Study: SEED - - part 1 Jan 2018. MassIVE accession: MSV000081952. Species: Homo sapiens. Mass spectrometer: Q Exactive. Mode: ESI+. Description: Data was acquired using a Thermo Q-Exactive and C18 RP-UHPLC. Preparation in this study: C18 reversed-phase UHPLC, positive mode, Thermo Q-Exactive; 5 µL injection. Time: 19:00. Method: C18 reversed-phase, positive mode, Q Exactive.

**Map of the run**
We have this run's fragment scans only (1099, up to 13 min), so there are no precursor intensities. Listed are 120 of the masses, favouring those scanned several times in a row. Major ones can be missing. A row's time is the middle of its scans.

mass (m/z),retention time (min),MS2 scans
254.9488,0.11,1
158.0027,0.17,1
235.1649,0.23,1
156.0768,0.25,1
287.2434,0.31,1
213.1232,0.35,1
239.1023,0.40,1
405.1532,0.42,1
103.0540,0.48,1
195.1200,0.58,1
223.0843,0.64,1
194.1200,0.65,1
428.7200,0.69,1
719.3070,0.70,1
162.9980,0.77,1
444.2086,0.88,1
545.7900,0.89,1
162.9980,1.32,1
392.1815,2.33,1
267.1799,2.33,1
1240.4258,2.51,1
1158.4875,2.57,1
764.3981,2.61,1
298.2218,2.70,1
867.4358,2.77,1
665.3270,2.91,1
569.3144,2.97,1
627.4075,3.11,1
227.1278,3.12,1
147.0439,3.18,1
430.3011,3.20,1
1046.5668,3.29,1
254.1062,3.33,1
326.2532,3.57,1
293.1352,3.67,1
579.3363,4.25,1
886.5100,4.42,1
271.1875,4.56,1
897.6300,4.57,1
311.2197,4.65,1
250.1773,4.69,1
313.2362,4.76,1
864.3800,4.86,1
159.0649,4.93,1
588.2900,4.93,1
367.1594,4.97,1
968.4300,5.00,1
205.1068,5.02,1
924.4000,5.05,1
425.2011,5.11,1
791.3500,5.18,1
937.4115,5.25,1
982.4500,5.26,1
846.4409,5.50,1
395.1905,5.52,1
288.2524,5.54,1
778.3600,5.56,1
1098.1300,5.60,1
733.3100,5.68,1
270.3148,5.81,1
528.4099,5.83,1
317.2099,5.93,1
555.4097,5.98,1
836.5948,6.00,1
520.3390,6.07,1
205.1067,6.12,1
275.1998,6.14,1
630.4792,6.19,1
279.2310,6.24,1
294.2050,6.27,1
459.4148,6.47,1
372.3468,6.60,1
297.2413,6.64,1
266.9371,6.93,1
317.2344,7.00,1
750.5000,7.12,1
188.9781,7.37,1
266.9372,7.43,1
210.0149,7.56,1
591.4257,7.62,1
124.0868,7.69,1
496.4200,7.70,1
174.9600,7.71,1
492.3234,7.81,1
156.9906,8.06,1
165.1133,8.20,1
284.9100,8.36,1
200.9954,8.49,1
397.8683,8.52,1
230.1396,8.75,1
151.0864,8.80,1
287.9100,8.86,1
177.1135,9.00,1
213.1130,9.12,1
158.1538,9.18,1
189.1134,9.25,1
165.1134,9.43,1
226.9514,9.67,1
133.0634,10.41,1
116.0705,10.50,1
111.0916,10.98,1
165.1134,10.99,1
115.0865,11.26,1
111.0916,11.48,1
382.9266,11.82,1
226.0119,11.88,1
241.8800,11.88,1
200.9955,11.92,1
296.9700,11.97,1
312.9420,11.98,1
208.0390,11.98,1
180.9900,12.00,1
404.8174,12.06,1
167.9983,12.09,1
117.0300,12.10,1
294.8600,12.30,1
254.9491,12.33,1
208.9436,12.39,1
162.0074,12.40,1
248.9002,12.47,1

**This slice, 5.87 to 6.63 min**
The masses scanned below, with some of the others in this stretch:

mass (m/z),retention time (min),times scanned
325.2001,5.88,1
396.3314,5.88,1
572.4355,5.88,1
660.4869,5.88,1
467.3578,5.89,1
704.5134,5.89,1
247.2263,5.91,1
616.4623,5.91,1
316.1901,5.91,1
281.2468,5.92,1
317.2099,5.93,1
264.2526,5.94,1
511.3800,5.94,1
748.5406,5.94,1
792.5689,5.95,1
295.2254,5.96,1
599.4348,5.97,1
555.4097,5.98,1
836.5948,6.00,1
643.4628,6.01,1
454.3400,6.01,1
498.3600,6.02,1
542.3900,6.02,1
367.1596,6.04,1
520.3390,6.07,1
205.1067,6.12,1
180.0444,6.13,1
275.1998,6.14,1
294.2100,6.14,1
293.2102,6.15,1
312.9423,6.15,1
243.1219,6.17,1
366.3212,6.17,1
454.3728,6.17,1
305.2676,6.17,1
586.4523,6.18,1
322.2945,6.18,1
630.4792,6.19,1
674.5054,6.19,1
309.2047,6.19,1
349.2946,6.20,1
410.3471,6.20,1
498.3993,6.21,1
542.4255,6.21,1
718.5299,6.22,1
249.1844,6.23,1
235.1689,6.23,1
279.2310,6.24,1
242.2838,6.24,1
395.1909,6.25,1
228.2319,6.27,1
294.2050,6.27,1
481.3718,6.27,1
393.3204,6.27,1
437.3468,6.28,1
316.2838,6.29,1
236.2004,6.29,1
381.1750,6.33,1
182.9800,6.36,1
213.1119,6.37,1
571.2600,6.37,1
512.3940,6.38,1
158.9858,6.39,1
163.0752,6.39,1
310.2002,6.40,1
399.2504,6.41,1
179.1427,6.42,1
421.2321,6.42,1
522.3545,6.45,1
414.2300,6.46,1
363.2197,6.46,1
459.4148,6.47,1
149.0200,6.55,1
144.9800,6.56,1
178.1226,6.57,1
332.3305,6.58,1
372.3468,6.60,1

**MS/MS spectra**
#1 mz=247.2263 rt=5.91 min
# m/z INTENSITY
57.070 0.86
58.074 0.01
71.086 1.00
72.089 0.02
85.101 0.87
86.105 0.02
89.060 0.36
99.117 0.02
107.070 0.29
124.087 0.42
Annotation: Tentatively 2-(2-decoxyethoxy)ethanol, CCCCCCCCCCOCCOCCO or a related isomer (C14H30O3, [M+H]+). Estimated probability 0.56.
Annotated peaks: 57.070: C4H9+ loss of C10H22O3; 71.086: C5H11+ loss of C9H20O3; 85.101: C6H13+ loss of C8H18O3; 107.070: C4H11O3+ loss of C10H20

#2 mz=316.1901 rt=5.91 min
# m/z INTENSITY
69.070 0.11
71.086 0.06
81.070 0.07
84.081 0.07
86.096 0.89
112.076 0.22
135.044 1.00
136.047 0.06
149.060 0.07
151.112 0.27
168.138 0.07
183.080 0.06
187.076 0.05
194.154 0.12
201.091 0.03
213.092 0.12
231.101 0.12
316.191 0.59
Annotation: Likely piperettine, O=C(CCCCC=Cc1ccc2c(c1)OCO2)N1CCCCC1 (C19H25NO3, [M+H]+). Estimated probability 0.79.
Possible structures for C19H25NO3 [M+H]+ (probability): piperettine, O=C(CCCCC=Cc1ccc2c(c1)OCO2)N1CCCCC1 (79%); not listed (21%)
Annotated peaks: 69.070: C5H9+; 71.086: C5H11+; 81.070: C6H9+; 84.081: C5H10N+ tetrahydropyridinium (piperidine type); 86.096: C5H12N+ from *N1CCCCC1; 112.076: C6H10NO+ from *C(=O)N1CCCCC1; 135.044: C8H7O2+ loss of C11H19NO; 149.060: C9H9O2+ from *C=Cc1ccc2c(c1)OCO2; 151.112: C10H15O+ loss of C9H11NO2; 168.138: C10H18NO+ from *CCCCC(=O)N1CCCCC1; 183.080: C13H11O+ loss of C6H15NO2; 187.076: C12H11O2+ loss of C7H15NO; 194.154: C12H20NO+ from *C=CCCCCC(=O)N1CCCCC1; 213.092: C14H13O2+ loss of C5H13NO; 231.101: C14H15O3+ from *C(=O)CCCCC=Cc1ccc2c(c1)OCO2; 316.191: precursor

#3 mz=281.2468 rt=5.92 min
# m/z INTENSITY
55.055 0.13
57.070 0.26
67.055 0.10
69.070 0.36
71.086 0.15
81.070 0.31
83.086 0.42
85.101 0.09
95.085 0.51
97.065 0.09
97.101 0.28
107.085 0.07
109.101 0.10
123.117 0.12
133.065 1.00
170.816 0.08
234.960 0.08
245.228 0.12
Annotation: Composition C18H33O2+; not identified further. Estimated probability 1.00.
Annotated peaks: 55.055: C4H7+; 57.070: C4H9+; 67.055: C5H7+; 69.070: C5H9+; 71.086: C5H11+; 81.070: C6H9+; 83.086: C6H11+ loss of C12H22O2; 85.101: C6H13+ loss of C12H20O2; 95.085: C7H11+ loss of C11H22O2; 97.065: C6H9O+ loss of C12H24O; 97.101: C7H13+ loss of C11H20O2; 107.085: C8H11+ loss of C10H22O2; 109.101: C8H13+ loss of C10H20O2; 123.117: C9H15+ loss of C9H18O2

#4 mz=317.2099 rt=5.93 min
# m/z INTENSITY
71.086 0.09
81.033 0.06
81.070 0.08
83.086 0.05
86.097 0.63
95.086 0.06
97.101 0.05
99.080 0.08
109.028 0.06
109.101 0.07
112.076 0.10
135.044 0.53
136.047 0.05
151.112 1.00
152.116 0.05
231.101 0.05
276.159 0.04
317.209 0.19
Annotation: Small ions: 112.076 C6H10NO+, 109.101 C8H13+, 97.101 C7H13+, 95.086 C7H11+, 86.097 C5H12N+, 81.070 C6H9+, 71.086 C5H11+.

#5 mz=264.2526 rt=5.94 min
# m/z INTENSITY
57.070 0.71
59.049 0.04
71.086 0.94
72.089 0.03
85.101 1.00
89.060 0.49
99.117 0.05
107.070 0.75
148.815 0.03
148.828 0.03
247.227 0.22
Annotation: Elutes with scan 1, and the two masses fit one molecule, C14H30O3, as [M+H]+ there and [M+NH4]+ here. That would make the ion C14H34NO3+.
Possible structures for C14H30O3 [M+NH4]+ (probability): 2-(2-decoxyethoxy)ethanol, CCCCCCCCCCOCCOCCO (13%); 2-[2-(7-methylnonoxy)ethoxy]ethanol, CCC(C)CCCCCCOCCOCCO (10%); 2-[2-(8-methylnonoxy)ethoxy]ethanol, CC(C)CCCCCCCOCCOCCO (5%); 2-[2-(3-methylnonoxy)ethoxy]ethanol, CCCCCCC(C)CCOCCOCCO (3%); CC(C)CCCC(C)CCOCCOCCO (in silico) (3%); not listed (66%)
Annotated peaks: 57.070: C4H9+; 71.086: C5H11+; 85.101: C6H13+; 99.117: C7H15+; 107.070: C4H11O3+ loss of C10H23N; 247.227: C14H31O3+ loss of NH3

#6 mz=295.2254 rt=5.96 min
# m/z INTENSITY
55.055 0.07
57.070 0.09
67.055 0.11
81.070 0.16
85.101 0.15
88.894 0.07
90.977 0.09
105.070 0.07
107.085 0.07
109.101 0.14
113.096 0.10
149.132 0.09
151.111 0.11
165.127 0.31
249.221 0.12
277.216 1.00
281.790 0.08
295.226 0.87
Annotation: Composition C18H31O3+; not identified further. Estimated probability 1.00.
Annotated peaks: 55.055: C4H7+; 57.070: C4H9+; 67.055: C5H7+; 81.070: C6H9+; 85.101: C6H13+; 105.070: C8H9+ loss of C10H22O3; 107.085: C8H11+ loss of C10H20O3; 109.101: C8H13+ loss of C10H18O3; 113.096: C7H13O+ loss of C11H18O2; 149.132: C11H17+ loss of C7H14O3; 151.111: C10H15O+ loss of C8H16O2; 165.127: C11H17O+ loss of C7H14O2; 249.221: C17H29O+ loss of CH2O2; 277.216: C18H29O2+ loss of H2O; 295.226: precursor

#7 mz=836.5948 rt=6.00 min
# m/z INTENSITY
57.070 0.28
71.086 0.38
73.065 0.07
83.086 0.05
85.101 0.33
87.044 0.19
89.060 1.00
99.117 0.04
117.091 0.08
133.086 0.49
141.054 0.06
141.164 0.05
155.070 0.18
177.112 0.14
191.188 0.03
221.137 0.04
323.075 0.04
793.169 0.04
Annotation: C40H86NO16+; most likely C40H82O16 as [M+NH4]+. No structure assigned. Estimated probability 0.91.
Possible structures for C40H82O16 [M+NH4]+ (probability): CCCCCCCCCCOCCOCCOCCOCCOCCOCCOCCOCCOCCOCCOCCOCCOCCOCCOCCO (48%); not listed (52%)
Annotated peaks: 57.070: C4H9+; 71.086: C5H11+; 73.065: C4H9O+; 83.086: C6H11+; 85.101: C6H13+; 87.044: C4H7O2+; 89.060: C4H9O2+; 117.091: C6H13O2+; 133.086: C6H13O3+; 141.054: C7H9O3+; 141.164: C10H21+; 155.070: C8H11O3+; 177.112: C8H17O4+

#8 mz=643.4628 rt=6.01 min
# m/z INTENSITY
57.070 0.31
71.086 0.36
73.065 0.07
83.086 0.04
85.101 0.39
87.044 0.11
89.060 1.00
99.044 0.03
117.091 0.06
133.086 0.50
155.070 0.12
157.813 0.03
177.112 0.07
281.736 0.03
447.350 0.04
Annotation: C32H67O12+; most likely C32H66O12 as [M+H]+. No structure assigned. Estimated probability 0.98. Likely class: Organooxygen compounds.
Possible structures for C32H66O12 [M+H]+ (probability): CCCCCCCCCCOCCOCCOCCOCCOCCOCCOCCOCCOCCOCCOCCO (49%); not listed (51%)
Annotated peaks: 57.070: C4H9+; 71.086: C5H11+; 73.065: C4H9O+; 83.086: C6H11+; 85.101: C6H13+; 87.044: C4H7O2+; 89.060: C4H9O2+; 117.091: C6H13O2+; 133.086: C6H13O3+; 155.070: C8H11O3+; 177.112: C8H17O4+

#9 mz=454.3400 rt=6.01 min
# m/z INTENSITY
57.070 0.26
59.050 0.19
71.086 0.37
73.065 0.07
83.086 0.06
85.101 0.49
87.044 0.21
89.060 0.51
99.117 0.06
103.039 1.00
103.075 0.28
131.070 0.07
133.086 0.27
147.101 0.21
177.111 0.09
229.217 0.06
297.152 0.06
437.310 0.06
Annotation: C22H48NO8+; most likely C22H44O8 as [M+NH4]+. No structure assigned. Estimated probability 1.00. Likely class: Carboxylic acids and derivatives.
Possible structures for C22H44O8 [M+NH4]+ (probability): CCCCCCCCCCOCCOCCOCCOCCOCCOCC(=O)O (24%); not listed (76%)
Annotated peaks: 57.070: C4H9+; 59.050: C3H7O+; 71.086: C5H11+; 73.065: C4H9O+; 83.086: C6H11+; 85.101: C6H13+; 87.044: C4H7O2+; 89.060: C4H9O2+; 99.117: C7H15+; 103.039: C4H7O3+; 103.075: C5H11O2+; 131.070: C6H11O3+; 133.086: C6H13O3+; 147.101: C7H15O3+; 177.111: C8H17O4+; 229.217: C14H29O2+; 437.310: C22H45O8+ loss of NH3

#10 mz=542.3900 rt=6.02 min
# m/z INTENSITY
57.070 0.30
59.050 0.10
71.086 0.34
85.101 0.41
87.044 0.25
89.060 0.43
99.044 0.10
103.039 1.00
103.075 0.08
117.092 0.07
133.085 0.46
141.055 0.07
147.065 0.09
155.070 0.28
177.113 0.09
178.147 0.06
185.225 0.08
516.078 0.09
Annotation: C26H56NO10+; most likely C26H52O10 as [M+NH4]+. No structure assigned. Estimated probability 0.97. Likely class: Carboxylic acids and derivatives.
Possible structures for C26H52O10 [M+NH4]+ (probability): CCCCCCCCCCOCCOCCOCCOCCOCCOCCOCCOCC(=O)O (50%); CCCCCCOCCOCCOCCOCCOCCOCCOCCOCC(=O)OC(C)(C)C (18%); not listed (32%)
Annotated peaks: 57.070: C4H9+; 59.050: C3H7O+; 71.086: C5H11+; 85.101: C6H13+; 87.044: C4H7O2+; 89.060: C4H9O2+; 99.044: C5H7O2+; 103.039: C4H7O3+; 103.075: C5H11O2+; 117.092: C6H13O2+; 133.085: C6H13O3+; 141.055: C7H9O3+; 147.065: C6H11O4+; 155.070: C8H11O3+; 177.113: C8H17O4+; 185.225: C13H29+

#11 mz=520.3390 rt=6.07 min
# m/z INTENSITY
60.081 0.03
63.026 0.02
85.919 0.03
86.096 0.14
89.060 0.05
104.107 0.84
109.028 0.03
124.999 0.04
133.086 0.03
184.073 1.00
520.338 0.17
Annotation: Fragments are those of a lysophosphatidylcholine. Mass fits LPC 18:2, C26H50NO7P, as [M+H]+.
Annotated peaks: 86.096: C5H12N+; 104.107: C5H14NO+; 124.999: C2H6O4P+; 184.073: C5H15NO4P+; 520.338: precursor

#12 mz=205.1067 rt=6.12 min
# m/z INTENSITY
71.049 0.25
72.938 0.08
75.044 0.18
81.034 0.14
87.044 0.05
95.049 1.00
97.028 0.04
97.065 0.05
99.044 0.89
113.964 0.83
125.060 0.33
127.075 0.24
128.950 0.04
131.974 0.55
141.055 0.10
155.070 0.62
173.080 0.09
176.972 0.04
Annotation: Composition C9H17O5+; not identified further. Estimated probability 0.99.
Annotated peaks: 71.049: C4H7O+ loss of C5H10O4; 75.044: C3H7O2+ loss of C6H10O3; 81.034: C5H5O+; 87.044: C4H7O2+ loss of C5H10O3; 95.049: C6H7O+; 97.028: C5H5O2+; 97.065: C6H9O+ loss of C3H8O4; 99.044: C5H7O2+ loss of C4H10O3; 125.060: C7H9O2+; 127.075: C7H11O2+ loss of C2H6O3; 141.055: C7H9O3+; 155.070: C8H11O3+; 173.080: C8H13O4+ loss of CH4O

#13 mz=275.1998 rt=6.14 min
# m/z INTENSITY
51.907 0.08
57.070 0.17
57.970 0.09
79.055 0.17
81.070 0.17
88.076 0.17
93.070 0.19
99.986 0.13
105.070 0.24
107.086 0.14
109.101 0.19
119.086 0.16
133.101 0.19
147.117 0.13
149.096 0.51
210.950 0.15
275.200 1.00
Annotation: Composition C18H27O2+; not identified further. Estimated probability 0.99.
Annotated peaks: 57.070: C4H9+; 79.055: C6H7+ loss of C12H20O2; 81.070: C6H9+ loss of C12H18O2; 93.070: C7H9+ loss of C11H18O2; 105.070: C8H9+ loss of C10H18O2; 107.086: C8H11+ loss of C10H16O2; 109.101: C8H13+ loss of C10H14O2; 119.086: C9H11+ loss of C9H16O2; 133.101: C10H13+ loss of C8H14O2; 147.117: C11H15+ loss of C7H12O2; 149.096: C10H13O+ loss of C8H14O; 275.200: precursor

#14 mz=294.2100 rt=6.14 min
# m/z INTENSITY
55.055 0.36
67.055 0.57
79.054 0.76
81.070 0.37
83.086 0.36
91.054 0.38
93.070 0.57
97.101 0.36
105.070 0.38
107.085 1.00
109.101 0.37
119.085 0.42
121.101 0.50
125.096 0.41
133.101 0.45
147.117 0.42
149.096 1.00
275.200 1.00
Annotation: Small ions: 93.070 C7H9+, 91.054 C7H7+, 83.086 C6H11+, 81.070 C6H9+, 79.054 C6H7+, 67.055 C5H7+, 55.055 C4H7+.

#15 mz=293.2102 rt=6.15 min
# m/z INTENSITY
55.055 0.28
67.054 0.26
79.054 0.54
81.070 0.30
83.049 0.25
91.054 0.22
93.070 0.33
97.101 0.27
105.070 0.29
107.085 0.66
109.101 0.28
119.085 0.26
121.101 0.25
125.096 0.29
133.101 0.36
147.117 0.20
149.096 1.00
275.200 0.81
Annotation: Composition C18H29O3+; not identified further. Estimated probability 1.00. Likely class: Fatty Acyls.
Annotated peaks: 55.055: C4H7+; 67.054: C5H7+; 79.054: C6H7+; 81.070: C6H9+; 83.049: C5H7O+; 91.054: C7H7+; 93.070: C7H9+; 97.101: C7H13+ loss of C11H16O3; 105.070: C8H9+ loss of C10H20O3; 107.085: C8H11+ loss of C10H18O3; 109.101: C8H13+ loss of C10H16O3; 119.085: C9H11+ loss of C9H18O3; 121.101: C9H13+ loss of C9H16O3; 125.096: C8H13O+ loss of C10H16O2; 133.101: C10H13+ loss of C8H16O3; 147.117: C11H15+ loss of C7H14O3; 149.096: C10H13O+ loss of C8H16O2; 275.200: C18H27O2+ loss of H2O

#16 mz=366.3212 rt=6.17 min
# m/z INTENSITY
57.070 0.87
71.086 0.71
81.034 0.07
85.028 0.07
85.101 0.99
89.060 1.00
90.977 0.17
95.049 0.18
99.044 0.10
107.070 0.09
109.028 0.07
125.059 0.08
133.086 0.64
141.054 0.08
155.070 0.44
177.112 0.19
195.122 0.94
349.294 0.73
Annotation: Tentatively 2-[2-[2-(2-undecoxyethoxy)ethoxy]ethoxy]ethanol, CCCCCCCCCCCOCCOCCOCCOCCO or a related isomer (C19H40O5, [M+NH4]+). Estimated probability 0.51. Likely class: Organooxygen compounds.
Possible structures for C19H40O5 [M+NH4]+ (probability): 2-[2-[2-(2-undecoxyethoxy)ethoxy]ethoxy]ethanol, CCCCCCCCCCCOCCOCCOCCOCCO (27%); 2-[2-[2-[2-(3-methyldecoxy)ethoxy]ethoxy]ethoxy]ethanol, CCCCCCCC(C)CCOCCOCCOCCOCCO (6%); 2-[2-[2-[2-(8-methyldecoxy)ethoxy]ethoxy]ethoxy]ethanol, CCC(C)CCCCCCCOCCOCCOCCOCCO (5%); not listed (62%)
Annotated peaks: 57.070: C4H9+; 71.086: C5H11+; 81.034: C5H5O+; 85.028: C4H5O2+; 85.101: C6H13+; 95.049: C6H7O+; 99.044: C5H7O2+; 107.070: C4H11O3+; 125.059: C7H9O2+; 195.122: C8H19O5+ loss of C11H25N; 349.294: C19H41O5+ loss of NH3

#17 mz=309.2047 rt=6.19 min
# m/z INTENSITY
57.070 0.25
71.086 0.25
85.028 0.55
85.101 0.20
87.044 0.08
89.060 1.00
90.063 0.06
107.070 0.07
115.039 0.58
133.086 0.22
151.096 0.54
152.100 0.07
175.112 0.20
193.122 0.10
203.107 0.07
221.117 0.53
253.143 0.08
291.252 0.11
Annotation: C18H29O4+; most likely C18H28O4 as [M+H]+. No structure assigned. Estimated probability 0.83.
Annotated peaks: 57.070: C4H9+; 71.086: C5H11+; 85.028: C4H5O2+; 85.101: C6H13+; 87.044: C4H7O2+; 107.070: C4H11O3+; 115.039: C5H7O3+ loss of C13H22O; 151.096: C6H15O4+ loss of C12H14; 175.112: C12H15O+ loss of C6H14O3; 193.122: C12H17O2+ loss of C6H12O2; 221.117: C13H17O3+ loss of C5H12O; 253.143: C14H21O4+ loss of C4H8

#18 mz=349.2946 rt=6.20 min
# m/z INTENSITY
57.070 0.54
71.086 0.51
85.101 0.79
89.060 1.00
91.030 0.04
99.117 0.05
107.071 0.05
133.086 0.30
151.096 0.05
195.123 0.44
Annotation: Elutes with scan 16, and the two masses fit one molecule, C19H40O5, as [M+NH4]+ there and [M+H]+ here. The ion is then C19H41O5+.
Annotated peaks: 57.070: C4H9+; 71.086: C5H11+; 85.101: C6H13+; 99.117: C7H15+; 107.071: C4H11O3+; 151.096: C6H15O4+ loss of C13H26O; 195.123: C8H19O5+ loss of C11H22

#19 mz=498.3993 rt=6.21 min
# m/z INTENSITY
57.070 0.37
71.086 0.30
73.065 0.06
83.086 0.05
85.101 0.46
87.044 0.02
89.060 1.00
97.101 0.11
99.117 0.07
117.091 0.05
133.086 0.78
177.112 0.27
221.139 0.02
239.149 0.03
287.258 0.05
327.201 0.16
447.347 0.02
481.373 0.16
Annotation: Tentatively CCCCCCCCCCCOCCOCCOCCOCCOCCOCCOCCO or a related isomer (C25H52O8, [M+NH4]+). Estimated probability 0.52.
Annotated peaks: 57.070: C4H9+; 71.086: C5H11+; 73.065: C4H9O+; 83.086: C6H11+; 85.101: C6H13+; 89.060: C4H9O2+; 97.101: C7H13+; 99.117: C7H15+; 117.091: C6H13O2+; 133.086: C6H13O3+; 177.112: C8H17O4+; 327.201: C14H31O8+ loss of C11H25N; 481.373: C25H53O8+ loss of NH3

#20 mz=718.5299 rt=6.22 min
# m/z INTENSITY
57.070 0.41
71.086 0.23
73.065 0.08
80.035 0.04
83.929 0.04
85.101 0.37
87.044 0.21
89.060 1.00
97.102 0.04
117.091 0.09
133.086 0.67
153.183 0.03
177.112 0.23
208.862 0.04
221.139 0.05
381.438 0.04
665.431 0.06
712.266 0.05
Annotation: C35H76NO13+; most likely C35H72O13 as [M+NH4]+. No structure assigned. Estimated probability 0.98. Likely class: Organooxygen compounds.
Possible structures for C35H72O13 [M+NH4]+ (probability): CCCCCCCCCCCOCCOCCOCCOCCOCCOCCOCCOCCOCCOCCOCCOCCO (48%); not listed (52%)
Annotated peaks: 57.070: C4H9+; 71.086: C5H11+; 73.065: C4H9O+; 85.101: C6H13+; 87.044: C4H7O2+; 89.060: C4H9O2+; 97.102: C7H13+; 117.091: C6H13O2+; 133.086: C6H13O3+; 177.112: C8H17O4+; 221.139: C10H21O5+

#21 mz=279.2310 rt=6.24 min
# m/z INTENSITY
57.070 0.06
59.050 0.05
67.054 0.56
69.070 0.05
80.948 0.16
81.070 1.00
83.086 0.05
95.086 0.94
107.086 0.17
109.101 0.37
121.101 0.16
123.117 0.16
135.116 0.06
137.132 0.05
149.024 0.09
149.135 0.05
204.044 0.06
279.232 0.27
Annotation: Composition C18H31O2+; not identified further. Estimated probability 1.00.
Annotated peaks: 57.070: C4H9+; 59.050: C3H7O+; 67.054: C5H7+; 69.070: C5H9+; 81.070: C6H9+ loss of C12H22O2; 83.086: C6H11+ loss of C12H20O2; 95.086: C7H11+ loss of C11H20O2; 107.086: C8H11+ loss of C10H20O2; 109.101: C8H13+ loss of C10H18O2; 121.101: C9H13+ loss of C9H18O2; 123.117: C9H15+ loss of C9H16O2; 135.116: C10H15+ loss of C8H16O2; 137.132: C10H17+ loss of C8H14O2; 279.232: precursor

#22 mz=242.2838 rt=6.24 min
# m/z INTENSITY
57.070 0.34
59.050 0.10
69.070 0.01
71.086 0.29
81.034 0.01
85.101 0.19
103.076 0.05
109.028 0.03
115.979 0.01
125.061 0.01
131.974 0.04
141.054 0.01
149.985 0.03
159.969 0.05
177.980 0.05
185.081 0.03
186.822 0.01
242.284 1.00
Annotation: Composition C16H36N+; not identified further. Estimated probability 1.00.
Annotated peaks: 57.070: C4H9+ loss of C12H27N; 69.070: C5H9+; 71.086: C5H11+ loss of C11H25N; 85.101: C6H13+ loss of C10H23N; 242.284: precursor

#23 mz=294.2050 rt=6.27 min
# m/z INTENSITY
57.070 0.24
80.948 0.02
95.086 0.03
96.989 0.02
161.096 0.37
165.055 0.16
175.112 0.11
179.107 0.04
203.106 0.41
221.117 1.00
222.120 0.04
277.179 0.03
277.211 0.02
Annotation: Composition C17H28NO3+; not identified further. Estimated probability 1.00. Likely class: Benzene and substituted derivatives.
Annotated peaks: 57.070: C4H9+; 161.096: C11H13O+ loss of C6H15NO2; 165.055: C9H9O3+ loss of C8H19N; 175.112: C12H15O+ loss of C5H13NO2; 221.117: C13H17O3+ loss of C4H11N

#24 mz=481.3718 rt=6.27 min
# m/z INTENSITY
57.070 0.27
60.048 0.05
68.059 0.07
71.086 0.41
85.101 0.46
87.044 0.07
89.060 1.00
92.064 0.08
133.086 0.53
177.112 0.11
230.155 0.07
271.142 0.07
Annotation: Appears at about the same time as scan 19, and the two masses fit one molecule, C25H52O8, as [M+NH4]+ there and [M+H]+ here. So this ion is probably C25H53O8+.
Annotated peaks: 57.070: C4H9+; 71.086: C5H11+; 85.101: C6H13+; 87.044: C4H7O2+; 89.060: C4H9O2+; 133.086: C6H13O3+; 177.112: C8H17O4+

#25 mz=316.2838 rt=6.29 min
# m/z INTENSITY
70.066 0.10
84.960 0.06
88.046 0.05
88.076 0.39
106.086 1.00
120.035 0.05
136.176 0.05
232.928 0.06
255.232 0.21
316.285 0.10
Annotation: [M+H]+ of C18H37NO3; probably N,N-bis(2-hydroxyethyl)tetradecanamide, CCCCCCCCCCCCCC(=O)N(CCO)CCO or a near isomer. Estimated probability 0.72.
Annotated peaks: 70.066: C4H8N+; 88.076: C4H10NO+; 106.086: C4H12NO2+; 255.232: C16H31O2+ loss of C2H7NO; 316.285: precursor

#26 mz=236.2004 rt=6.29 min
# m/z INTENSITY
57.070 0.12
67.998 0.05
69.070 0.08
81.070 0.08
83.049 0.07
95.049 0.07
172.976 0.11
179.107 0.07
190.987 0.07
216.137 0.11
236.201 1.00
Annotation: Ion formula probably C15H26NO+. Estimated probability 0.80.
Annotated peaks: 57.070: C4H9+ loss of C11H17NO; 69.070: C5H9+ loss of C10H17NO; 81.070: C6H9+ loss of C9H17NO; 83.049: C5H7O+ loss of C10H19N; 95.049: C6H7O+ loss of C9H19N; 236.201: precursor

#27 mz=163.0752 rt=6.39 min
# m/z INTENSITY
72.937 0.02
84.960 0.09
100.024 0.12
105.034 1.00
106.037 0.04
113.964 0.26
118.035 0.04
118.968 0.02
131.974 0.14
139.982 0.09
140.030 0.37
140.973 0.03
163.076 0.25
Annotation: Composition C10H11O2+; not identified further. Estimated probability 0.94.
Possible structures (probability): 3-hydroxypropyl benzoate, O=C(OCCCO)c1ccccc1 as [M+H-H2O]+ (4%); Benzoylacetone, CC(=O)CC(=O)c1ccccc1 as [M+H]+ (4%); Allyl benzoate, C=CCOC(=O)c1ccccc1 as [M+H]+ (4%); not listed (88%)
Annotated peaks: 105.034: C7H5O+ loss of C3H6O; 163.076: precursor

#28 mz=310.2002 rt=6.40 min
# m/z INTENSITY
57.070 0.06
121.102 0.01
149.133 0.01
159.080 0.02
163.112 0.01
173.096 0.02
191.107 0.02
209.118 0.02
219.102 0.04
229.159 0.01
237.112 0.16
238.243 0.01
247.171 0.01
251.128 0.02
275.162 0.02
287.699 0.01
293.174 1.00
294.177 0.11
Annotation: C17H28NO4+; most likely C17H24O4 as [M+NH4]+. No structure assigned. Estimated probability 0.98.
Annotated peaks: 57.070: C4H9+; 237.112: C13H17O4+ loss of C4H11N; 293.174: C17H25O4+ loss of NH3

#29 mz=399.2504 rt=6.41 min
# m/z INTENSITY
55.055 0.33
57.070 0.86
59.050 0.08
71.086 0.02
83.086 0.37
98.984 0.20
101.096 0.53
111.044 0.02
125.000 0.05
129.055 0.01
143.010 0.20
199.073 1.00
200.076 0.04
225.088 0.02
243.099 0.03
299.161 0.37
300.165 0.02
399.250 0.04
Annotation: C18H39O7P, seen as [M+H]+; assigned to Tri(butoxyethyl)phosphate, CCCCOCCOP(=O)(OCCOCCCC)OCCOCCCC. Estimated probability 0.97.
Possible structures for C18H39O7P [M+H]+ (probability): Tri(butoxyethyl)phosphate, CCCCOCCOP(=O)(OCCOCCCC)OCCOCCCC (97%); not listed (3%)
Annotated peaks: 55.055: C4H7+; 57.070: C4H9+ from *CCCC; 59.050: C3H7O+; 83.086: C6H11+; 98.984: H4O4P+; 101.096: C6H13O+ from *CCOCCCC; 125.000: C2H6O4P+; 143.010: C2H8O5P+; 199.073: C6H16O5P+; 299.161: C12H28O6P+ from *OP(=O)(OCCOCCCC)OCCOCCCC; 399.250: precursor

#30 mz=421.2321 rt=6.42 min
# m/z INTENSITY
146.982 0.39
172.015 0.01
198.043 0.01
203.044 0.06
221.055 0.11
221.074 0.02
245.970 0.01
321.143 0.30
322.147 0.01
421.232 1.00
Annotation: Elutes with scan 29, and the two masses fit one molecule, C18H39O7P, as [M+H]+ there and [M+Na]+ here. That would make the ion C18H39NaO7P+.
Possible structures for C18H39O7P [M+Na]+ (probability): Tri(butoxyethyl)phosphate, CCCCOCCOP(=O)(OCCOCCCC)OCCOCCCC (17%); not listed (83%)
Annotated peaks: 146.982: C2H5NaO4P+; 203.044: C6H13NaO4P+; 221.055: C6H15NaO5P+; 321.143: C12H27NaO6P+ loss of C6H12O; 421.232: precursor

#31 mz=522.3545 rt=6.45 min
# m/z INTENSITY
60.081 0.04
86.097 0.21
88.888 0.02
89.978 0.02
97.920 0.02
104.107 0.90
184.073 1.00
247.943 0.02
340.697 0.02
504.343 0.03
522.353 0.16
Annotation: LPC 18:1, C26H52NO7P, [M+H]+; lysophosphatidylcholine by its class-specific fragments.
Annotated peaks: 60.081: C3H10N+; 86.097: C5H12N+; 104.107: C5H14NO+; 184.073: C5H15NO4P+; 522.353: precursor

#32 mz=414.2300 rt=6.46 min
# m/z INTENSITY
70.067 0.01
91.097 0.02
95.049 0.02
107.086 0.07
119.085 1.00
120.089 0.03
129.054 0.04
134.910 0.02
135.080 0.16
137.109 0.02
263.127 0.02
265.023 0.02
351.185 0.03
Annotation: C24H32NO5+; most likely C24H28O5 as [M+NH4]+. No structure assigned. Estimated probability 0.93.
Annotated peaks: 107.086: C8H11+; 119.085: C9H11+; 135.080: C9H11O+

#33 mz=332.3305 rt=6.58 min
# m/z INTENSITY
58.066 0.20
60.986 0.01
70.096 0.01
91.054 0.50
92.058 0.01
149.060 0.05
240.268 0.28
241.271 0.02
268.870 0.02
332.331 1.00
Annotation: Benzyl-dimethyl-tetradecylammonium, CCCCCCCCCCCCCC[N+](C)(C)Cc1ccccc1 or a close isomer (C23H42N, [M]+). Estimated probability 0.97. Likely class: Benzene and substituted derivatives.
Annotated peaks: 58.066: C3H8N+; 91.054: C7H7+; 240.268: C16H34N+ loss of C7H8; 332.331: precursor

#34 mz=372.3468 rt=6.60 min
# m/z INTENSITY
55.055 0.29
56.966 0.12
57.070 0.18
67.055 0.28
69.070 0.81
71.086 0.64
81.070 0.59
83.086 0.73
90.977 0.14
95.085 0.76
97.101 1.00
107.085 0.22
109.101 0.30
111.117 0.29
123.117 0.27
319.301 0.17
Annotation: Composition C22H46NO3+; not identified further. Estimated probability 0.99.
Annotated peaks: 55.055: C4H7+; 57.070: C4H9+; 67.055: C5H7+; 69.070: C5H9+; 71.086: C5H11+; 81.070: C6H9+; 83.086: C6H11+; 95.085: C7H11+; 97.101: C7H13+; 107.085: C8H11+; 109.101: C8H13+; 111.117: C8H15+; 123.117: C9H15+; 319.301: C22H39O+ loss of 2 H2O + NH3

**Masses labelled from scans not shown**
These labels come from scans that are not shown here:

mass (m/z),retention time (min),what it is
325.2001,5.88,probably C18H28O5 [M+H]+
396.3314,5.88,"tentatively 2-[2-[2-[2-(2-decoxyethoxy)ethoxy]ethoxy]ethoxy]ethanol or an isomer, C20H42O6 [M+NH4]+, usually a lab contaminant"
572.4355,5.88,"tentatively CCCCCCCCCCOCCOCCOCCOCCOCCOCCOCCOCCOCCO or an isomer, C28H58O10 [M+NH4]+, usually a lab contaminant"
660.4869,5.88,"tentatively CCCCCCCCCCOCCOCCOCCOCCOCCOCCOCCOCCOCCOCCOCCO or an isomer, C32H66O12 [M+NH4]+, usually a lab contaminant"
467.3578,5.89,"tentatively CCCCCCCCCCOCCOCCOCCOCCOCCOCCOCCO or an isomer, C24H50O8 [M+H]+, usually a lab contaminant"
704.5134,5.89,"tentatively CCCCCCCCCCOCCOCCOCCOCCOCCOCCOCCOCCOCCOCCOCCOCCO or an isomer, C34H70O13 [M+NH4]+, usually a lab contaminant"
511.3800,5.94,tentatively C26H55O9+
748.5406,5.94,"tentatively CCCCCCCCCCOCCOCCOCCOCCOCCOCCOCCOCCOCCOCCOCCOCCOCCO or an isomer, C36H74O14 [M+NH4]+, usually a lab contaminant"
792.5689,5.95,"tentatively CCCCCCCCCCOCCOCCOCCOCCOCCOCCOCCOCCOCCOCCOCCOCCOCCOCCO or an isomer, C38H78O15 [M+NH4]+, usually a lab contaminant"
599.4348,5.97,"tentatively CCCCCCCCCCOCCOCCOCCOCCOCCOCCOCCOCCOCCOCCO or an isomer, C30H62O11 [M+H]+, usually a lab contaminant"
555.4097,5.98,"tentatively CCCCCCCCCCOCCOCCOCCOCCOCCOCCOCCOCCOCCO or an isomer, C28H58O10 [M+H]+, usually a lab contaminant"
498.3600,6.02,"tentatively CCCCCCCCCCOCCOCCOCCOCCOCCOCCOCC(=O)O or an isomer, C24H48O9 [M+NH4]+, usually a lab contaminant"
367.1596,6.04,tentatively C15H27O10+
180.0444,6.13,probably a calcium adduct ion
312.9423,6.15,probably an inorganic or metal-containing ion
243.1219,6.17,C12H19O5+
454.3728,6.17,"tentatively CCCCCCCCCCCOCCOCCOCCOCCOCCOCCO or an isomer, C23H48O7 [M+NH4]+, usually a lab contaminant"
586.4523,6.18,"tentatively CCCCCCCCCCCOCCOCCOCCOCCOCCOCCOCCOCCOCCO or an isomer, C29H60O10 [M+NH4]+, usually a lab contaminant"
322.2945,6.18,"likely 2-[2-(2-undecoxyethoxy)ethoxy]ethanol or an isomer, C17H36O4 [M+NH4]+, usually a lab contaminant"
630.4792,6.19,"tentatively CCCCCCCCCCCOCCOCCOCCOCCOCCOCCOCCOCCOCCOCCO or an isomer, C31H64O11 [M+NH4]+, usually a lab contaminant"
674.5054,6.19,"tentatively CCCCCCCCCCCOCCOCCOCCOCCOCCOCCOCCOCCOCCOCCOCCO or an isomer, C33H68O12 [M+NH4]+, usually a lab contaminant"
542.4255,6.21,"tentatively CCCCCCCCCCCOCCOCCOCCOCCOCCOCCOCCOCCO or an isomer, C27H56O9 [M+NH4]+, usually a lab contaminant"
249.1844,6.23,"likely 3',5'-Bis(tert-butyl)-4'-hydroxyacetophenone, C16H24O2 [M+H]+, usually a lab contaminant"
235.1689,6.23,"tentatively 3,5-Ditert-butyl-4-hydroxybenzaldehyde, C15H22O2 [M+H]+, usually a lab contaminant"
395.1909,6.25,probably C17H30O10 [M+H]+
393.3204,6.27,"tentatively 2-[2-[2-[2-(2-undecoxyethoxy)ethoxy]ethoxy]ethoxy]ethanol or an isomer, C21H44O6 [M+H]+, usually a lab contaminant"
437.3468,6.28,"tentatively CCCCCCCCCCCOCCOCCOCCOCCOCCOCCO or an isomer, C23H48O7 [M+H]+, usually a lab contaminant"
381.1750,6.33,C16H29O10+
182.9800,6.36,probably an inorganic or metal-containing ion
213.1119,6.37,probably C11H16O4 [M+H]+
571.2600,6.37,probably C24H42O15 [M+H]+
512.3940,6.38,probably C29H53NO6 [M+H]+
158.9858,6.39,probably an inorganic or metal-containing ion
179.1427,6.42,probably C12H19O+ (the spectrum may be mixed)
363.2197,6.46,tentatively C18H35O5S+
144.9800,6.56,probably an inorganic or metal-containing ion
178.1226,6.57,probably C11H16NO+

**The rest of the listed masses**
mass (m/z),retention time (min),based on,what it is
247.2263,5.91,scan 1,"tentatively 2-(2-decoxyethoxy)ethanol or an isomer, C14H30O3 [M+H]+, usually a lab contaminant"
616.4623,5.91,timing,"probably [M+NH4]+ of the molecule that gives 599.4348 (tentatively CCCCCCCCCCOCCOCCOCCOCCOCCOCCOCCOCCOCCOCCO or an isomer), usually a lab contaminant"
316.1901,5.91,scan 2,"likely piperettine, C19H25NO3 [M+H]+"
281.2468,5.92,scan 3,C18H33O2+
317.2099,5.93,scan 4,no label
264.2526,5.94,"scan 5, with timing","probably [M+NH4]+ of the molecule that gives 247.2263 (tentatively 2-(2-decoxyethoxy)ethanol or an isomer), usually a lab contaminant"
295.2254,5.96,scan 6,C18H31O3+
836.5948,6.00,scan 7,"probably C40H82O16 [M+NH4]+, in a PEG-type series, so probably a contaminant"
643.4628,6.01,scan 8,probably C32H66O12 [M+H]+
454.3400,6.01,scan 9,probably C22H44O8 [M+NH4]+
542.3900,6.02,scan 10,probably C26H52O10 [M+NH4]+
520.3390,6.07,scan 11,"LPC 18:2, C26H50NO7P [M+H]+"
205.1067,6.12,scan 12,C9H17O5+
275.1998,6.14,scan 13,C18H27O2+
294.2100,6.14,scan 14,no label
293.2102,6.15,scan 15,C18H29O3+
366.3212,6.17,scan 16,"tentatively 2-[2-[2-(2-undecoxyethoxy)ethoxy]ethoxy]ethanol or an isomer, C19H40O5 [M+NH4]+, usually a lab contaminant"
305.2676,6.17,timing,"probably [M+H]+ of the molecule that gives 322.2945 (likely 2-[2-(2-undecoxyethoxy)ethoxy]ethanol or an isomer), usually a lab contaminant"
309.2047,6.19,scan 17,probably C18H28O4 [M+H]+
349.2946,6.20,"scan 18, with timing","probably [M+H]+ of the molecule that gives 366.3212 (C19H40O5), usually a lab contaminant"
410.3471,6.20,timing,"probably [M+NH4]+ of the molecule that gives 393.3204 (C21H44O6), usually a lab contaminant"
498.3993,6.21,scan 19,"tentatively CCCCCCCCCCCOCCOCCOCCOCCOCCOCCOCCO or an isomer, C25H52O8 [M+NH4]+, usually a lab contaminant"
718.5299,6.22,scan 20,"probably C35H72O13 [M+NH4]+, in a PEG-type series, so probably a contaminant"
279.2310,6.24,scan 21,C18H31O2+
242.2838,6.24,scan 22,C16H36N+
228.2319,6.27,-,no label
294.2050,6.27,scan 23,C17H28NO3+
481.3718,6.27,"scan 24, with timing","probably [M+H]+ of the molecule that gives 498.3993 (tentatively CCCCCCCCCCCOCCOCCOCCOCCOCCOCCOCCO or an isomer), usually a lab contaminant"
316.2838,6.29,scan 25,"likely N,N-bis(2-hydroxyethyl)tetradecanamide or an isomer, C18H37NO3 [M+H]+, usually a lab contaminant"
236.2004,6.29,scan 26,tentatively C15H26NO+
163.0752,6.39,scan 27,C10H11O2+
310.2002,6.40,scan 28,probably C17H24O4 [M+NH4]+
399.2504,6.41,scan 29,"Tri(butoxyethyl)phosphate, C18H39O7P [M+H]+, usually a lab contaminant"
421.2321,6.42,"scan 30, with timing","probably [M+Na]+ of the molecule that gives 399.2504 (Tri(butoxyethyl)phosphate), usually a lab contaminant"
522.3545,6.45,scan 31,"LPC 18:1, C26H52NO7P [M+H]+"
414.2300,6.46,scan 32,probably C24H28O5 [M+NH4]+
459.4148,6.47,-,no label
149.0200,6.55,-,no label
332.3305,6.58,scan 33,"Benzyl-dimethyl-tetradecylammonium or an isomer, C23H42N [M]+, usually a lab contaminant"
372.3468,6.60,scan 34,C22H46NO3+

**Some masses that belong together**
- At 5.91 min, 2 masses probably come from one molecule, tentatively 2-(2-decoxyethoxy)ethanol or an isomer (C14H30O3), usually a lab contaminant: 247.2263 [M+H]+ and 264.2526 [M+NH4]+.
- At 5.97 min, 2 masses probably come from one molecule, tentatively CCCCCCCCCCOCCOCCOCCOCCOCCOCCOCCOCCOCCOCCO or an isomer (C30H62O11), usually a lab contaminant: 599.4348 [M+H]+ and 616.4623 [M+NH4]+.
- At 6.17 min, 2 masses probably come from one molecule, tentatively 2-[2-[2-(2-undecoxyethoxy)ethoxy]ethoxy]ethanol or an isomer (C19H40O5), usually a lab contaminant: 366.3212 [M+NH4]+ and 349.2946 [M+H]+.
- At 6.18 min, 2 masses probably come from one molecule, likely 2-[2-(2-undecoxyethoxy)ethoxy]ethanol or an isomer (C17H36O4), usually a lab contaminant: 322.2945 [M+NH4]+ and 305.2676 [M+H]+.
- At 6.21 min, 2 masses probably come from one molecule, tentatively CCCCCCCCCCCOCCOCCOCCOCCOCCOCCOCCO or an isomer (C25H52O8), usually a lab contaminant: 498.3993 [M+NH4]+ and 481.3718 [M+H]+.
- At 6.27 min, 2 masses probably come from one molecule, tentatively 2-[2-[2-[2-(2-undecoxyethoxy)ethoxy]ethoxy]ethoxy]ethanol or an isomer (C21H44O6), usually a lab contaminant: 393.3204 [M+H]+ and 410.3471 [M+NH4]+.
- At 6.41 min, 2 masses probably come from one molecule, Tri(butoxyethyl)phosphate (C18H39O7P), usually a lab contaminant: 399.2504 [M+H]+ and 421.2321 [M+Na]+.